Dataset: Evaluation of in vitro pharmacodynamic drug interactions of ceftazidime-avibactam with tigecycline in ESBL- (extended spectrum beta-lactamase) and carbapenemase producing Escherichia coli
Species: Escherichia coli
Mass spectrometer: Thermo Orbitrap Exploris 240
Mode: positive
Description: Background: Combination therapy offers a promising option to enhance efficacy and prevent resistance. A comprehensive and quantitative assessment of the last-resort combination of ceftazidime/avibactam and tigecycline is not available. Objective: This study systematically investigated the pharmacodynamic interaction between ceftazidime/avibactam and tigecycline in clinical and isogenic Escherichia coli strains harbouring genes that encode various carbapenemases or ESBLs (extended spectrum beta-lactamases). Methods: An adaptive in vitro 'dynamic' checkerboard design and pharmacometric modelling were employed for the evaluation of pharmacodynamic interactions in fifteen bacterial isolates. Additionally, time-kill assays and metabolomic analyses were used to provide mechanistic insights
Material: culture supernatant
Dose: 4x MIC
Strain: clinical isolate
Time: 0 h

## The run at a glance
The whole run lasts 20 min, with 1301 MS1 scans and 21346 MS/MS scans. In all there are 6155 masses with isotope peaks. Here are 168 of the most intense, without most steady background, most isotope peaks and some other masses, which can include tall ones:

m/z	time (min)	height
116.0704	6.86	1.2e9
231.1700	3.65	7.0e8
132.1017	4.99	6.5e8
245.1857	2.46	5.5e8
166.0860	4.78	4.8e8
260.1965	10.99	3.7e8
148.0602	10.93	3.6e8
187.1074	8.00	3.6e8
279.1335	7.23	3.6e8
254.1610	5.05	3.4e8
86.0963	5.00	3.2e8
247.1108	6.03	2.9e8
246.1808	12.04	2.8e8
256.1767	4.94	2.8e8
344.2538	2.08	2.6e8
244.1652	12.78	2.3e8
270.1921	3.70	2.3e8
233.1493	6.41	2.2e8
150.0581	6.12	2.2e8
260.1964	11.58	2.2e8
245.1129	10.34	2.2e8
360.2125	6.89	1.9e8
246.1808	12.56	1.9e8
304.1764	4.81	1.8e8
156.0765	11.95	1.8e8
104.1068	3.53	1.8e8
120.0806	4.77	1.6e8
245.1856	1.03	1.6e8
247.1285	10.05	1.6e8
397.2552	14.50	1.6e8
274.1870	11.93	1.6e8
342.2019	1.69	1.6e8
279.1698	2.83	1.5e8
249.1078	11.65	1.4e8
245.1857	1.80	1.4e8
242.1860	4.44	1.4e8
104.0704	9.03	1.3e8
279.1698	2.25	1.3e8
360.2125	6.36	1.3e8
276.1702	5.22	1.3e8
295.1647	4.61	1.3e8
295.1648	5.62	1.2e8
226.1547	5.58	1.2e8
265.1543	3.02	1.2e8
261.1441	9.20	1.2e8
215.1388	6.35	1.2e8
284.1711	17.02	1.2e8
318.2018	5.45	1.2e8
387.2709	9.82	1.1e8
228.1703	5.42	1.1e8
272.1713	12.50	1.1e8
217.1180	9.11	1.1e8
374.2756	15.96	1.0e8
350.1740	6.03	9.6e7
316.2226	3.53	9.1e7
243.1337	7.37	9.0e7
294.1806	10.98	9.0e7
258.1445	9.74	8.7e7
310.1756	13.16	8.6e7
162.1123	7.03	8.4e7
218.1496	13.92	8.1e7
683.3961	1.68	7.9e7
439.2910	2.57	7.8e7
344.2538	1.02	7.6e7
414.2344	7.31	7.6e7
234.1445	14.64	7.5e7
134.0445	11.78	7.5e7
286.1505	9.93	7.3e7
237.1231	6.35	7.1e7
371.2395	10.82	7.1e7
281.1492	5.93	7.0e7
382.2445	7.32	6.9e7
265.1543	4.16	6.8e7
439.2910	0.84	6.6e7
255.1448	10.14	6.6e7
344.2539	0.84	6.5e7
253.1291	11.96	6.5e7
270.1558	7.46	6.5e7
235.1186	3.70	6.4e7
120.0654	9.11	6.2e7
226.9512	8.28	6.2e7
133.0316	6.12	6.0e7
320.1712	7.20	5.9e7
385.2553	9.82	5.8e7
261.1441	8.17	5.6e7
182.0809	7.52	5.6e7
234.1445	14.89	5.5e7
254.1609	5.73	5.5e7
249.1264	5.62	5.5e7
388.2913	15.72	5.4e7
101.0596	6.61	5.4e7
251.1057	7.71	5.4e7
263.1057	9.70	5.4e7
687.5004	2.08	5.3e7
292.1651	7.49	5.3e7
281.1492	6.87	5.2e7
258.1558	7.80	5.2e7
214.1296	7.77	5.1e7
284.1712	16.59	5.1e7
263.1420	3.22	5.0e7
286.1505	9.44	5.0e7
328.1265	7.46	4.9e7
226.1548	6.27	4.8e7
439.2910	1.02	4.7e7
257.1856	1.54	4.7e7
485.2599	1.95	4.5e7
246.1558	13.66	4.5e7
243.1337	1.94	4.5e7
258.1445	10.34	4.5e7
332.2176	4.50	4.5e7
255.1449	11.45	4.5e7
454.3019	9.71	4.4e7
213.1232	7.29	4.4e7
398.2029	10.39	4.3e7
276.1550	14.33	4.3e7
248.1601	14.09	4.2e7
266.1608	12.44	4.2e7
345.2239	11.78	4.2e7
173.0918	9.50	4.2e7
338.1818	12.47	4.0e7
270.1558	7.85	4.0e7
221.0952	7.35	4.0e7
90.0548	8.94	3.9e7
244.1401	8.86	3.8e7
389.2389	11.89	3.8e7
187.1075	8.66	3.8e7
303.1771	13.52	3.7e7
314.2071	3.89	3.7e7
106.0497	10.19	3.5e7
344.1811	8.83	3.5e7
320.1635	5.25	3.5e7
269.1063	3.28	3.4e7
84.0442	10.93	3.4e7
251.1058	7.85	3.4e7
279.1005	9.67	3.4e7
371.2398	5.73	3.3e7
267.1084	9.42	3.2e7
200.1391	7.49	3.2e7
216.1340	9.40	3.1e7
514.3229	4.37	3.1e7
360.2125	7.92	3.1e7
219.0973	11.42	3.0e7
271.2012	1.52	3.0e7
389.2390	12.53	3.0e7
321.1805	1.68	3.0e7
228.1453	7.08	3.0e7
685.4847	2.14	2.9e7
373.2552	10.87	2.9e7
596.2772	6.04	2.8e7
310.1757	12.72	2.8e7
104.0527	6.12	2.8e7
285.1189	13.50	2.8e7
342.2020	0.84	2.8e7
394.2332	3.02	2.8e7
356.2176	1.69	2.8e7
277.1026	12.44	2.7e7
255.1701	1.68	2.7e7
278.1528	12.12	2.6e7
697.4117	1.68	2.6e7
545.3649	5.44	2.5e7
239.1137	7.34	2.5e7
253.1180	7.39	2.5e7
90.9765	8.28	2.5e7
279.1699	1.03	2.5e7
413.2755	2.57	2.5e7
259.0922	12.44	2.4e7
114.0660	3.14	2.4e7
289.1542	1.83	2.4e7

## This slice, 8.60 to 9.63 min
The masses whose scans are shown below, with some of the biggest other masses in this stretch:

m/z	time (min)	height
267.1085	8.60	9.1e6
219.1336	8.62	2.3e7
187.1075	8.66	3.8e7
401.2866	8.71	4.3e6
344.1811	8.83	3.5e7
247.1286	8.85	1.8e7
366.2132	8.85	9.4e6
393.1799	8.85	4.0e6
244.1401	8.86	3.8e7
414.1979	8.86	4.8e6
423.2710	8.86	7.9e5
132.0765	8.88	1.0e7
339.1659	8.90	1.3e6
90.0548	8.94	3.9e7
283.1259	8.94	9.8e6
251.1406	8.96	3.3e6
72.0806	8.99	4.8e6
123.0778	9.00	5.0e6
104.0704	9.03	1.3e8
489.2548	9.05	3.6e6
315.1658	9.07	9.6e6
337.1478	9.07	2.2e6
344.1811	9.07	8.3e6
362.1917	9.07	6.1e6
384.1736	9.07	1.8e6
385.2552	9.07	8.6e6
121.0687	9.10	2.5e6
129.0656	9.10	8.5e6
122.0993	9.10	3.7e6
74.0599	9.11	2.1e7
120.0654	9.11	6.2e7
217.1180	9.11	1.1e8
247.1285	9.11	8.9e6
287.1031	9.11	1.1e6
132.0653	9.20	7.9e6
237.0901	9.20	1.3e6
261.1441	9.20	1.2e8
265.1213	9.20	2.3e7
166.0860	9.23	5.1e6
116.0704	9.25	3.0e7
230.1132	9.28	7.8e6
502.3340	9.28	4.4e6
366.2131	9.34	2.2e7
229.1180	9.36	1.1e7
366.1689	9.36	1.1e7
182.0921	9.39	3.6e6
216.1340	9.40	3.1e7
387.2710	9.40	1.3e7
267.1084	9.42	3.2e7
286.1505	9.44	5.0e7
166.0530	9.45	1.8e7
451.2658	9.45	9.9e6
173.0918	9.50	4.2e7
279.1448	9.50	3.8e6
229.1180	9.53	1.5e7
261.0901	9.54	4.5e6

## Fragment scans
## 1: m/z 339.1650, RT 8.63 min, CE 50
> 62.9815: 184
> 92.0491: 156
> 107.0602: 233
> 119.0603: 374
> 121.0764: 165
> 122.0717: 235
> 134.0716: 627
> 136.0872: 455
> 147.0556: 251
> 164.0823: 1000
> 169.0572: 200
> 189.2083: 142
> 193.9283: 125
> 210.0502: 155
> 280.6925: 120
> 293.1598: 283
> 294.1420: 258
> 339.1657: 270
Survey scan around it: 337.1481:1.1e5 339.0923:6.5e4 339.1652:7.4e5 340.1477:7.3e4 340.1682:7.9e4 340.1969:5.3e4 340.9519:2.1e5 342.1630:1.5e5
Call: Likely formula C15H22N4O5 ([M+H]+, ion C15H23N4O5+). Class: Carboxylic acids and derivatives.
Assigned peaks: 92.0491 C6H6N+; 107.0602 C6H7N2+; 119.0603 C7H7N2+; 121.0764 C7H9N2+; 122.0717 C6H8N3+; 134.0716 C7H8N3+; 136.0872 C7H10N3+; 147.0556 C8H7N2O+ (loss of C7H16N2O4); 164.0823 C8H10N3O+ (loss of C7H13NO4); 210.0502 C8H8N3O4+ (loss of C7H15NO); 293.1598 C14H21N4O3+ (loss of CH2O2); 339.1657 precursor

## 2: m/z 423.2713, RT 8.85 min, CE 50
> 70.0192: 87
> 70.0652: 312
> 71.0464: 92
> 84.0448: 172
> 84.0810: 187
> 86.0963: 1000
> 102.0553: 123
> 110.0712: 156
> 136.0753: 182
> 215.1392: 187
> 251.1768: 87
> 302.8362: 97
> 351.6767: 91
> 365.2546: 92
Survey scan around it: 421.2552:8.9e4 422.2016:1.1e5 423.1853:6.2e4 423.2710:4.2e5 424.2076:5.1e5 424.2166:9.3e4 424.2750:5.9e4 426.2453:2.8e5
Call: By mass alone: 136.0753 C8H10NO+, 110.0712 C5H8N3+, 102.0553 C4H8NO2+, 86.0963 C5H12N+, 84.0810 C5H10N+, 70.0652 C4H8N+. Commonly read as 136.0753 (tyrosine immonium), 110.0712 (histidine immonium), 86.0963 (leucine or isoleucine immonium), though other structures fit. Formula: undetermined. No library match.

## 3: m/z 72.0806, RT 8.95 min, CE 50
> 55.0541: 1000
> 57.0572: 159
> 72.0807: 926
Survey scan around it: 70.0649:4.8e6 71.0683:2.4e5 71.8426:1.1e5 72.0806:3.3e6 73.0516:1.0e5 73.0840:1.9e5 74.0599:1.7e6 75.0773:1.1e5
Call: The ion is C4H10N+. Possibly formed in the source.
Assigned peaks: 55.0541 C4H7+ (loss of NH3); 72.0807 precursor

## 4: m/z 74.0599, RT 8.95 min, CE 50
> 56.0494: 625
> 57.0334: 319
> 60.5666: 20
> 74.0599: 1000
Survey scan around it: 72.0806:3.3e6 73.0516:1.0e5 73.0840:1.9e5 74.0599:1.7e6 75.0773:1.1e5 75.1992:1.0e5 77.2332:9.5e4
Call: Likely formula C3H7NO ([M+H]+, ion C3H8NO+).
Assigned peaks: 56.0494 C3H6N+ (loss of H2O); 57.0334 C3H5O+ (loss of NH3); 74.0599 precursor
Ranked candidates for C3H7NO [M+H]+: Aminoacetone, CC(=O)CN, p=0.39; Propanamide, CCC(N)=O, p=0.09; 2-aminoprop-2-en-1-ol, C=C(N)CO, p=0.03; none of these, p=0.49

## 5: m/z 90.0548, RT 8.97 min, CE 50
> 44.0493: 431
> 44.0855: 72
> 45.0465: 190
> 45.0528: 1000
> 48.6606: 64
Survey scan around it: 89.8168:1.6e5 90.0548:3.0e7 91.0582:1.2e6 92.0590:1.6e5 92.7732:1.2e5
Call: The ion is C3H8NO2+. Possibly formed in the source. Much of the strong signal is not assigned to this ion.

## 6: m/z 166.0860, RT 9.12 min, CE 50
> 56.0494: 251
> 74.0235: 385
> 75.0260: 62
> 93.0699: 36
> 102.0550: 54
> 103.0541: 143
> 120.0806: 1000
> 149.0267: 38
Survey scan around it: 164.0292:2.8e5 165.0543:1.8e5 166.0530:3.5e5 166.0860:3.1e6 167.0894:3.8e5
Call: The ion is C9H12NO2+. A better scan would help confirm this.
Assigned peaks: 56.0494 C3H6N+ (loss of C6H6O2); 74.0235 C2H4NO2+ (loss of C7H8); 102.0550 C4H8NO2+ (loss of C5H4); 103.0541 C8H7+ (loss of CH5NO2); 120.0806 C8H10N+ (loss of CH2O2)

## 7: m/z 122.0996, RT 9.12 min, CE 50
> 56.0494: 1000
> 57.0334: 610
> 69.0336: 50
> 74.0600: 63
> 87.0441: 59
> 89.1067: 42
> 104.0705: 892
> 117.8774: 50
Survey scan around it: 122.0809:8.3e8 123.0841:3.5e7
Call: Formula: undetermined. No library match. The spectrum may be mixed.

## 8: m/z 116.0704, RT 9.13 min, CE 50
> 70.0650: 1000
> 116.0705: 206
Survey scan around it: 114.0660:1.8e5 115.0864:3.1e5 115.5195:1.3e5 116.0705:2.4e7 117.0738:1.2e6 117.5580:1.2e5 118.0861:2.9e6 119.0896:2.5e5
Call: C5H9NO2, seen as [M+H]+; assigned to Proline, O=C(O)C1CCCN1. Class: Carboxylic acids and derivatives. A better scan would help confirm this.
Assigned peaks: 70.0650 C4H8N+ pyrrolinium (proline/pyrrolidine immonium); 116.0705 precursor
Ranked candidates for C5H9NO2 [M+H]+: Proline, O=C(O)C1CCCN1, p=0.90; none of these, p=0.10

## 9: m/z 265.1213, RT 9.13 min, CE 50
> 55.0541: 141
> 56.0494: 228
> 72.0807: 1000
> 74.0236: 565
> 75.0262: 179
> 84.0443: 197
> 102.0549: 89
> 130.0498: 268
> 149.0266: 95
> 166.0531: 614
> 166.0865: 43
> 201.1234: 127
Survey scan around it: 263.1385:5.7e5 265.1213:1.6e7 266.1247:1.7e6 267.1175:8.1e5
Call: [M+H]+ of C10H20N2O4S; a weak lead is CC(C)C(N)C(=O)NC(CC[S+](C)[O-])C(=O)O or something close to it. Class: Carboxylic acids and derivatives.
Assigned peaks: 55.0541 C4H7+; 56.0494 C3H6N+; 72.0807 C4H10N+ (loss of C6H11NO4S); 74.0236 C2H4NO2+ (loss of C8H17NO2S); 84.0443 C4H6NO+ (loss of C6H15NO3S); 102.0549 C4H8NO2+ (loss of C6H13NO2S); 130.0498 C5H8NO3+ (loss of C5H13NOS); 149.0266 C5H9O3S+ (loss of C5H12N2O); 166.0531 C5H12NO3S+ (loss of C5H9NO); 166.0865 C9H12NO2+; 201.1234 C9H17N2O3+ (loss of CH4OS)

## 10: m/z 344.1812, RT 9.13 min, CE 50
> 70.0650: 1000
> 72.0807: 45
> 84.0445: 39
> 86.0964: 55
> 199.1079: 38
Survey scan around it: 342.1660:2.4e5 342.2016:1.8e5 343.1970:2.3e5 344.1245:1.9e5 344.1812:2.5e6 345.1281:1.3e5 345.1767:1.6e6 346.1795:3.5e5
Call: [M+H]+ of C15H25N3O6; a weak lead is Pro-Glu-Val, CC(C)C(NC(=O)C(CCC(=O)O)NC(=O)C1CCCN1)C(=O)O or something close to it.
Assigned peaks: 70.0650 C4H8N+; 72.0807 C4H10N+; 86.0964 C5H12N+
Ranked candidates for C15H25N3O6 [M+H]+: Pro-Glu-Val, CC(C)C(NC(=O)C(CCC(=O)O)NC(=O)C1CCCN1)C(=O)O, p=0.44; none of these, p=0.56

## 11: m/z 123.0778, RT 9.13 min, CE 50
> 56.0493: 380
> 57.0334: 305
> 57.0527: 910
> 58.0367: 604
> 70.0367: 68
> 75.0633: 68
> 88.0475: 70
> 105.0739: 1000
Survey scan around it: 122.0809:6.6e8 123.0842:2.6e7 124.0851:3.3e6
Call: By mass alone: 57.0334 C3H5O+, 56.0493 C3H6N+. Formula: undetermined. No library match. The spectrum may be mixed.

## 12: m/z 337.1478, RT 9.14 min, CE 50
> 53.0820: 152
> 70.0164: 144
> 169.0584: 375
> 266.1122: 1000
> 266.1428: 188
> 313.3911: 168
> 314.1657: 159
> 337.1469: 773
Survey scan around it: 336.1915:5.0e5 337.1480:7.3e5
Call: Tentative composition C13H22N4NaO5+.
Assigned peaks: 169.0584 C5H10N2NaO3+ (loss of C8H12N2O2); 337.1469 precursor

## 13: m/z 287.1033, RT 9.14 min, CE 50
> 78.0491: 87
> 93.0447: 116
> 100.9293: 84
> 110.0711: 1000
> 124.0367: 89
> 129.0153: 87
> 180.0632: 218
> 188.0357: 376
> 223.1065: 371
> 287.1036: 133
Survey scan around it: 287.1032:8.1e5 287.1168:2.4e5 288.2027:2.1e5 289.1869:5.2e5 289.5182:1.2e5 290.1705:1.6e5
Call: The ion is C10H20N2NaO4S+. A better scan would help confirm this.

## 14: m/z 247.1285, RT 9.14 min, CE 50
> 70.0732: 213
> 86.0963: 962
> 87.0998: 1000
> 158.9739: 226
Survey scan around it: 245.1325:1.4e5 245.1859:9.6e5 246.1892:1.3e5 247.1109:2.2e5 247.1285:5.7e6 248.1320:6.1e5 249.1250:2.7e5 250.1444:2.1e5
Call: The ion is C10H19N2O5+. A better scan would help confirm this. Much of the strong signal is not assigned to this ion.

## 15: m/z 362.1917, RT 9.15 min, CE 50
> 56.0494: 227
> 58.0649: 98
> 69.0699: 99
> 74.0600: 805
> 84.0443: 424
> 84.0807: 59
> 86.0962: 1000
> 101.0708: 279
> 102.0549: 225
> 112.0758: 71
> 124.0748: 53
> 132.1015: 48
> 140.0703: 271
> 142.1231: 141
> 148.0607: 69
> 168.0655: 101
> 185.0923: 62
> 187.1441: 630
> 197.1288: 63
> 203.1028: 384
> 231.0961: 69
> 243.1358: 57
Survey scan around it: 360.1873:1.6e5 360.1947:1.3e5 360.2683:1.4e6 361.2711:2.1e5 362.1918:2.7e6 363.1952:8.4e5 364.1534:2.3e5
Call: [M+H]+ of C15H27N3O7; a weak lead is Thr-Glu-Ile, CCC(C)C(NC(=O)C(CCC(=O)O)NC(=O)C(N)C(C)O)C(=O)O or something close to it.
Assigned peaks: 56.0494 C3H6N+; 58.0649 C3H8N+; 69.0699 C5H9+; 74.0600 C3H8NO+; 84.0443 C4H6NO+; 84.0807 C5H10N+; 86.0962 C5H12N+; 101.0708 C4H9N2O+; 102.0549 C4H8NO2+; 112.0758 C6H10NO+; 124.0748 C7H10NO+; 132.1015 C6H14NO2+; 140.0703 C7H10NO2+; 142.1231 C8H16NO+; 148.0607 C5H10NO4+; 168.0655 C8H10NO3+ (loss of C7H18N2O4); 185.0923 C8H13N2O3+ (loss of C7H15NO4); 187.1441 C9H19N2O2+ (loss of C6H9NO5); 197.1288 C10H17N2O2+ (loss of C5H11NO5); 203.1028 C8H15N2O4+ (loss of C7H13NO3)
Ranked candidates for C15H27N3O7 [M+H]+: Thr-Glu-Ile, CCC(C)C(NC(=O)C(CCC(=O)O)NC(=O)C(N)C(C)O)C(=O)O, p=0.17; Thr-Ile-Glu, CCC(C)C(NC(=O)C(N)C(C)O)C(=O)NC(CCC(=O)O)C(=O)O, p=0.03; none of these, p=0.80

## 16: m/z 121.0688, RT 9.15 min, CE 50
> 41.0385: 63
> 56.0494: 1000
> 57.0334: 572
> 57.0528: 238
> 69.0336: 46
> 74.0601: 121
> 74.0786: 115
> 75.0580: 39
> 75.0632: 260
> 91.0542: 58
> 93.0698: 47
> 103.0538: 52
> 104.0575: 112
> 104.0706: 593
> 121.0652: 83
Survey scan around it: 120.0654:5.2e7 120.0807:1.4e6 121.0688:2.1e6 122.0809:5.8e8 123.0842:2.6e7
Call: Likely formula C4H9NO3 ([M+H]+, ion C4H10NO3+). Class: Carboxylic acids and derivatives. What was isolated is the M+1 isotope of that ion.

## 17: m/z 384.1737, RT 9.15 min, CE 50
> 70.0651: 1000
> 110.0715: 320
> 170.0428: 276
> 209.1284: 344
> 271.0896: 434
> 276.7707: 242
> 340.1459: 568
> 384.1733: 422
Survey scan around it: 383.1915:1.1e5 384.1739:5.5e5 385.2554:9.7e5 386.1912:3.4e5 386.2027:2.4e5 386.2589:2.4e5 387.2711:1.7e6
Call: Comes out with scan 15, and together they fit one molecule, C15H27N3O7, as [M+H]+ there and [M+Na]+ here. The ion is then C15H27N3NaO7+.
Assigned peaks: 70.0651 C4H8N+; 110.0715 C5H8N3+; 170.0428 C5H9NNaO4+; 209.1284 C11H17N2O2+ (loss of C4H10NNaO5); 271.0896 C9H16N2NaO6+ (loss of C6H11NO); 384.1733 precursor

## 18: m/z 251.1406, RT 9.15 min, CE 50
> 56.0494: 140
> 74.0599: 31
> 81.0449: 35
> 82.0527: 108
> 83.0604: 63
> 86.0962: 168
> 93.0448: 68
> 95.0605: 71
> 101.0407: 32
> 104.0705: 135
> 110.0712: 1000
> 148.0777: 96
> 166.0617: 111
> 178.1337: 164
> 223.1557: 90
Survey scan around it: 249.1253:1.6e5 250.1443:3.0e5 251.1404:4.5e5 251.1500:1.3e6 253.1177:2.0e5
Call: By mass alone: 104.0705 C4H10NO2+, 95.0605 C5H7N2+, 93.0448 C5H5N2+, 86.0962 C5H12N+, 83.0604 C4H7N2+, 56.0494 C3H6N+. Commonly read as 86.0962 (leucine or isoleucine immonium), though other structures fit. Formula: undetermined. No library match. The spectrum may be mixed.

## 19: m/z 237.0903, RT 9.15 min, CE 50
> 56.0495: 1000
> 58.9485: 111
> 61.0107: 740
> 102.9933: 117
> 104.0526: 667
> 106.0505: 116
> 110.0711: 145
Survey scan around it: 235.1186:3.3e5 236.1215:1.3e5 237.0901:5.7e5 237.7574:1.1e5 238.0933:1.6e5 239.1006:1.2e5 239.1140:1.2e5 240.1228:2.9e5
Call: By mass alone: 110.0711 C5H8N3+, 56.0495 C3H6N+. Formula: undetermined. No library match.

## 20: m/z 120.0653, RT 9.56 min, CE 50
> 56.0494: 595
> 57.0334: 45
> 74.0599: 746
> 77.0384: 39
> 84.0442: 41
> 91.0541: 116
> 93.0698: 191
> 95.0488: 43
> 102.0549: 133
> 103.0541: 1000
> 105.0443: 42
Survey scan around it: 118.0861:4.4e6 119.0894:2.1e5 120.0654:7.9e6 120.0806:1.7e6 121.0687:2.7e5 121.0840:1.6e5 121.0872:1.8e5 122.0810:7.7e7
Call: The ion is C4H10NO3+. Class: Carboxylic acids and derivatives.
Assigned peaks: 56.0494 C3H6N+ (loss of CH2O2 + H2O); 57.0334 C3H5O+ (loss of CH5NO2); 74.0599 C3H8NO+ (loss of CH2O2); 84.0442 C4H6NO+ (loss of 2 H2O); 102.0549 C4H8NO2+ (loss of H2O)

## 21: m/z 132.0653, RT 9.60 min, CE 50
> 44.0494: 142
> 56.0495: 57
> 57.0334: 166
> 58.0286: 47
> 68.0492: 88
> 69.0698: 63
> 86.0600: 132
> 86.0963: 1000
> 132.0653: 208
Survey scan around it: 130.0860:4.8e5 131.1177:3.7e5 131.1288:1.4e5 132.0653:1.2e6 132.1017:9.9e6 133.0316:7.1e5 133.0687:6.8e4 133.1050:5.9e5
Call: The ion is C5H10NO3+. Much of the strong signal is not assigned to this ion. The spectrum may be mixed.

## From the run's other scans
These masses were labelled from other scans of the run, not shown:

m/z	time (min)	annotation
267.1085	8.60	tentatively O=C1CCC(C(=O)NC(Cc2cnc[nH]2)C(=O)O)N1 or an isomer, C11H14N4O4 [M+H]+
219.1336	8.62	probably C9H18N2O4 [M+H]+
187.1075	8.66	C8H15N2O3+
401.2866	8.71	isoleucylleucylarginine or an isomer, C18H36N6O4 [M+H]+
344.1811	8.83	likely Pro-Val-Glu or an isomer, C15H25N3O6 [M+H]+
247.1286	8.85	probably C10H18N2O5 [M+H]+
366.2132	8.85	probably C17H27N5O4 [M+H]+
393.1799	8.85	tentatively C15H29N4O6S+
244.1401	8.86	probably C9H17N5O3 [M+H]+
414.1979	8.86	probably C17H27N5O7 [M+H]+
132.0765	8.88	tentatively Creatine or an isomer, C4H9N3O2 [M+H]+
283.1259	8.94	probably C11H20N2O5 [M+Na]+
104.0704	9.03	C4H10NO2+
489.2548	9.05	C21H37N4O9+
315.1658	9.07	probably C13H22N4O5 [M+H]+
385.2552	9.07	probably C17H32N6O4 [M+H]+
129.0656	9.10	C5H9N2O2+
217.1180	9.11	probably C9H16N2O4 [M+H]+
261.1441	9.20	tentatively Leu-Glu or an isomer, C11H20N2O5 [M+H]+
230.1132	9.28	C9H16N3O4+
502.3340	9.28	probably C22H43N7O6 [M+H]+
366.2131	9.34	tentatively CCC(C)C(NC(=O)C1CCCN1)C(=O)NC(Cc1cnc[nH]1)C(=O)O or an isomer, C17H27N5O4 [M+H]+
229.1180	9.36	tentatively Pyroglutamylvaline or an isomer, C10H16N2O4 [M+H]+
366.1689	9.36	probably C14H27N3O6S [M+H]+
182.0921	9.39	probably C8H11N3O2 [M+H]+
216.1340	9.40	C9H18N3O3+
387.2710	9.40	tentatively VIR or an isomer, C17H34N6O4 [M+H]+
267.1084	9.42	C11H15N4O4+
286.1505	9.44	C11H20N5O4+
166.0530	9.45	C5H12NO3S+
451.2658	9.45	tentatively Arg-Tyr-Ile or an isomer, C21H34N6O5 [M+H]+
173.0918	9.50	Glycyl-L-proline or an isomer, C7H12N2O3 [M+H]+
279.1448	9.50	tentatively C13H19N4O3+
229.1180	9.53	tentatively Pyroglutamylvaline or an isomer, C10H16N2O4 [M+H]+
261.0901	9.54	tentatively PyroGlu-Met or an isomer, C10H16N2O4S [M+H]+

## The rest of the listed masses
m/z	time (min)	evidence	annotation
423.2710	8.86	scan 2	unknown
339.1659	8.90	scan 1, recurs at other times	probably C15H22N4O5 [M+H]+ (perhaps background, or a peak's tail)
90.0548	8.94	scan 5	probably C3H8NO2+ (the spectrum may be mixed)
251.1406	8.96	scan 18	unknown
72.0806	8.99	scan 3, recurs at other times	C4H10N+ (perhaps background, or a peak's tail)
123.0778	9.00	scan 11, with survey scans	probably an isotope peak of 122.0809
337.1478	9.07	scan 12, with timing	probably [M+Na]+ of the molecule that gives 315.1658 (C13H22N4O5)
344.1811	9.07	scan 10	tentatively Pro-Glu-Val or an isomer, C15H25N3O6 [M+H]+
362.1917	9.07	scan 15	tentatively Thr-Glu-Ile or an isomer, C15H27N3O7 [M+H]+
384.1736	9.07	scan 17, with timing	probably [M+Na]+ of the molecule that gives 362.1917 (tentatively Thr-Glu-Ile or an isomer)
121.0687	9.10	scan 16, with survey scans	probably an isotope peak of 120.0654
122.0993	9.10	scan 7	unknown
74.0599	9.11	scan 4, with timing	C3H8NO+, probably an in-source fragment of the molecule that gives 120.0654 (C4H10NO3+)
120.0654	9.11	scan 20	C4H10NO3+
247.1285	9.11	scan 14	probably C10H19N2O5+ (the spectrum may be mixed)
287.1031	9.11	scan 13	probably C10H20N2NaO4S+
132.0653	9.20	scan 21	probably C5H10NO3+ (the spectrum may be mixed)
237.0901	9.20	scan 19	unknown
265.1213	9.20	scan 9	tentatively CC(C)C(N)C(=O)NC(CC[S+](C)[O-])C(=O)O or an isomer, C10H20N2O4S [M+H]+
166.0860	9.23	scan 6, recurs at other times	probably C9H12NO2+ (perhaps background, or a peak's tail)
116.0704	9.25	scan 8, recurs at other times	likely Proline, C5H9NO2 [M+H]+ (perhaps background, or a peak's tail)

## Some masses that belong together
- At 9.07 min, 2 masses probably come from one molecule, tentatively Thr-Glu-Ile or an isomer (C15H27N3O7): 362.1917 [M+H]+ and 384.1736 [M+Na]+.
- At 9.07 min, 2 masses probably come from one molecule, C13H22N4O5: 315.1658 [M+H]+ and 337.1478 [M+Na]+.